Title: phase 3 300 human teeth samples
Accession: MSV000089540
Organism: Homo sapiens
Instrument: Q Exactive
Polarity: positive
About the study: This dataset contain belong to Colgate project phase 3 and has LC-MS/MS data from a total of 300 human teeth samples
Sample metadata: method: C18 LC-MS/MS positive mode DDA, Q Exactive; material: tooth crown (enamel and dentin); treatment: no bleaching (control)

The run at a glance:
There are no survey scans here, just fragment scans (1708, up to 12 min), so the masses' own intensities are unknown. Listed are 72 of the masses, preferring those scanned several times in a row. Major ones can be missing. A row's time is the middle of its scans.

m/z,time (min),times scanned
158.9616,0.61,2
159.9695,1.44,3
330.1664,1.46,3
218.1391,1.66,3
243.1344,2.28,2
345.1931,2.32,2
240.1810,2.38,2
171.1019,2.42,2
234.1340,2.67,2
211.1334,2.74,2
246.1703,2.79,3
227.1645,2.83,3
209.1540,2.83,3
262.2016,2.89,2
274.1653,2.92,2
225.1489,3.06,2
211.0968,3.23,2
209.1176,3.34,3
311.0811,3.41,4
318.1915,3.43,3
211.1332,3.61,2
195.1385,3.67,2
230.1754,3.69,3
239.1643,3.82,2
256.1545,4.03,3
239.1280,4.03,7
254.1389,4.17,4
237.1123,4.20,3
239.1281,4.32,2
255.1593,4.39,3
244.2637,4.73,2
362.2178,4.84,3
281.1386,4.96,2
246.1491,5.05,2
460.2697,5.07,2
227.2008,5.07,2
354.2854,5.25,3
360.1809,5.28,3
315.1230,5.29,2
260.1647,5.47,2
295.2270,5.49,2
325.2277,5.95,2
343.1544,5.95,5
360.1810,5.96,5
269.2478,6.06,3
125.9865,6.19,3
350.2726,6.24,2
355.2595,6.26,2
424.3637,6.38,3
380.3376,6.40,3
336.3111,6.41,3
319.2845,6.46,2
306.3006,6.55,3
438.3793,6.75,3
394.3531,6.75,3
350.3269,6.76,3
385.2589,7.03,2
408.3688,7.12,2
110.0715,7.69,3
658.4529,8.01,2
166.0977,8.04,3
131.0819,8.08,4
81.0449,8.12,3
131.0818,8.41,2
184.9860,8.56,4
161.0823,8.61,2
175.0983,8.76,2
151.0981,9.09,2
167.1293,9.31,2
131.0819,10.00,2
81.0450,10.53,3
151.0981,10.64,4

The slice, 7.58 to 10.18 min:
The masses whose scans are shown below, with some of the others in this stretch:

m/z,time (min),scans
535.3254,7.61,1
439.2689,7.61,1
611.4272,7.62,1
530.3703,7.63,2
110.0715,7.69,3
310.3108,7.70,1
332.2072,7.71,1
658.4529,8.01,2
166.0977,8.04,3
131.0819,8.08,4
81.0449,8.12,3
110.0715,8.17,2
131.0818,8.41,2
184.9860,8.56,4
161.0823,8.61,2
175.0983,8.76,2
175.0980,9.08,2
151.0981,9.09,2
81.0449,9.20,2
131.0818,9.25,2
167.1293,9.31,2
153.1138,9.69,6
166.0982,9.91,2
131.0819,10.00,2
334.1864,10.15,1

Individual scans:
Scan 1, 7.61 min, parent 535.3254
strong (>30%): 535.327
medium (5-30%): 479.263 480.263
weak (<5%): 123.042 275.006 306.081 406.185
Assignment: Ion formula probably C28H48NaO8+. Confidence 0.68.
Peak assignments:
  123.042: C5H8NaO2+
  479.263: C24H40NaO8+ (C4H8 lost)
  535.327: C28H48NaO8+ precursor

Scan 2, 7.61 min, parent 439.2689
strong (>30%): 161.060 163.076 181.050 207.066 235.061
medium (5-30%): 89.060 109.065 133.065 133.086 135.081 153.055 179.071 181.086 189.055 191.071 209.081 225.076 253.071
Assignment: Ion formula probably C24H39O7+. This spectrum alone may not be enough to confirm it. Confidence 0.56.
Peak assignments:
  109.065: C7H9O+
  133.065: C9H9O+
  135.081: C9H11O+
  153.055: C8H9O3+
  161.060: C10H9O2+
  163.076: C10H11O2+
  179.071: C10H11O3+
  181.050: C9H9O4+
  181.086: C10H13O3+
  189.055: C11H9O3+
  191.071: C11H11O3+
  207.066: C11H11O4+
  209.081: C11H13O4+
  225.076: C11H13O5+
  235.061: C12H11O5+
  253.071: C12H13O6+

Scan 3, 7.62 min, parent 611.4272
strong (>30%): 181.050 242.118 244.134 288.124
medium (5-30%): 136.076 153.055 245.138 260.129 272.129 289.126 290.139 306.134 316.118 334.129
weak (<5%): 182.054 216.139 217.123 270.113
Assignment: By mass alone: 153.055 C8H9O3+, 136.076 C8H10NO+. Formula: undetermined. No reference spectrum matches.

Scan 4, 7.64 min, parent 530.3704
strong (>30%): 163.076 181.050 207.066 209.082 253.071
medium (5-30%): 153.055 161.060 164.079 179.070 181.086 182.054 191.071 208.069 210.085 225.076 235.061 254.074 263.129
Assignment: C28H52NO8+; most likely C28H48O8 as [M+NH4]+. No structure assigned. This scan alone may not settle the call. Confidence 0.82.
Peak assignments:
  153.055: C8H9O3+
  161.060: C10H9O2+
  163.076: C10H11O2+
  179.070: C10H11O3+
  181.050: C9H9O4+
  181.086: C10H13O3+
  191.071: C11H11O3+
  207.066: C11H11O4+
  209.082: C11H13O4+
  225.076: C11H13O5+
  235.061: C12H11O5+
  253.071: C12H13O6+
  263.129: C15H19O4+

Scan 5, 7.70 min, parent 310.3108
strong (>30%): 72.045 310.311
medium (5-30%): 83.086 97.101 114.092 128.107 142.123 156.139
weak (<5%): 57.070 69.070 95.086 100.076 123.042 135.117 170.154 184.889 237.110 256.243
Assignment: Likely the lipid FA 18:1 amide of dimethylamine (C20H39NO, [M+H]+). Confidence 0.75.
Peak assignments:
  57.070: C4H9+
  69.070: C5H9+
  72.045: C3H6NO+
  83.086: C6H11+
  95.086: C7H11+
  97.101: C7H13+
  100.076: C5H10NO+
  114.092: C6H12NO+
  128.107: C7H14NO+
  135.117: C10H15+
  142.123: C8H16NO+
  156.139: C9H18NO+
  170.154: C10H20NO+
  310.311: C20H40NO+ precursor

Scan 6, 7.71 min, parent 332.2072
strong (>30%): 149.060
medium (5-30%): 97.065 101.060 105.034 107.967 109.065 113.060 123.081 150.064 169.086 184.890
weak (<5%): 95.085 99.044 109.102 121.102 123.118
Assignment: C16H30NO6+; most likely C16H26O6 as [M+NH4]+. No structure assigned. This scan alone may not settle the call. Confidence 0.82.
Peak assignments:
  97.065: C6H9O+
  99.044: C5H7O2+
  101.060: C5H9O2+
  105.034: C7H5O+
  109.065: C7H9O+
  113.060: C6H9O2+
  123.081: C8H11O+
  149.060: C9H9O2+
  169.086: C9H13O3+

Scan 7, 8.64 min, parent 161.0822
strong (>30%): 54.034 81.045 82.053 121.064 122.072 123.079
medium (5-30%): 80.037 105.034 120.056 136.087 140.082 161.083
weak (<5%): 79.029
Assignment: The ion is C8H9N4+. Confidence 0.94.
Peak assignments:
  54.034: C3H4N+
  81.045: C4H5N2+ (C4H4N2 lost)
  120.056: C6H6N3+ (C2H3N lost)
  121.064: C6H7N3+•
  122.072: C6H8N3+ (C2HN lost)
  161.083: C8H9N4+ precursor

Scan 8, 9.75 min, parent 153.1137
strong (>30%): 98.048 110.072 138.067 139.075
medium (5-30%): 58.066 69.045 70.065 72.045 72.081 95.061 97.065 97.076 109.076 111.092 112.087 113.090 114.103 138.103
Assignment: The ion is C7H13N4+.

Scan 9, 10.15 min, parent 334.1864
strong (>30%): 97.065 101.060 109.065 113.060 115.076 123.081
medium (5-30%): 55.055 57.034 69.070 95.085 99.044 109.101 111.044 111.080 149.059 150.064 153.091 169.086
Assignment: C15H28NO7+; most likely C15H24O7 as [M+NH4]+. No structure assigned. Confidence 0.86.
Chance of each structure for C15H24O7 [M+NH4]+:
  CC1(C)OCC(C2OC(C)(C)OC2C2OC(C)(C)OC2=O)O1 11%
  other 89%
Peak assignments:
  55.055: C4H7+
  57.034: C3H5O+
  69.070: C5H9+
  95.085: C7H11+
  97.065: C6H9O+
  99.044: C5H7O2+
  101.060: C5H9O2+
  109.065: C7H9O+
  109.101: C8H13+
  111.044: C6H7O2+
  111.080: C7H11O+
  113.060: C6H9O2+
  115.076: C6H11O2+
  123.081: C8H11O+
  149.059: C9H9O2+
  153.091: C9H13O2+
  169.086: C9H13O3+

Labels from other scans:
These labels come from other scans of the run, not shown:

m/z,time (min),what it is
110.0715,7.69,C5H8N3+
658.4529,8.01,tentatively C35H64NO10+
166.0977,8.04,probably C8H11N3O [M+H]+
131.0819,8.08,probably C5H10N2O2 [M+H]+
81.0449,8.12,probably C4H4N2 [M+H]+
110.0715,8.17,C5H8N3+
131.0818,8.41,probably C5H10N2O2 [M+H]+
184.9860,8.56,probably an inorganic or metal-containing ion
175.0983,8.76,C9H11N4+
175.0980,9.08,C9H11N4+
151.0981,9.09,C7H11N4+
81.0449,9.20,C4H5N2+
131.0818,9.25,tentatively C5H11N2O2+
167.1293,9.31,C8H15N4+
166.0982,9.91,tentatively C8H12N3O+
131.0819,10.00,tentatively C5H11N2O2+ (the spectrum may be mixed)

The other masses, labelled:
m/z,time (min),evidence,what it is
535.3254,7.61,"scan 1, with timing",probably [M+Na]+ of the molecule that gives 530.3703 (C28H48O8)
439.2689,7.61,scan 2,tentatively C24H39O7+
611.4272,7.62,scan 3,unassigned
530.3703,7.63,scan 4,probably C28H48O8 [M+NH4]+
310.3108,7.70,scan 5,"likely FA 18:1 amide of dimethylamine, C20H39NO [M+H]+, usually a lab contaminant"
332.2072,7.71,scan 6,probably C16H26O6 [M+NH4]+
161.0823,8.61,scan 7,C8H9N4+
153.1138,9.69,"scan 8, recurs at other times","probably C7H13N4+ (perhaps background, or a peak's tail)"
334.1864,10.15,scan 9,probably C15H24O7 [M+NH4]+

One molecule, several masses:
- At 7.63 min, 2 masses probably come from one molecule, C28H48O8: 530.3703 [M+NH4]+ and 535.3254 [M+Na]+.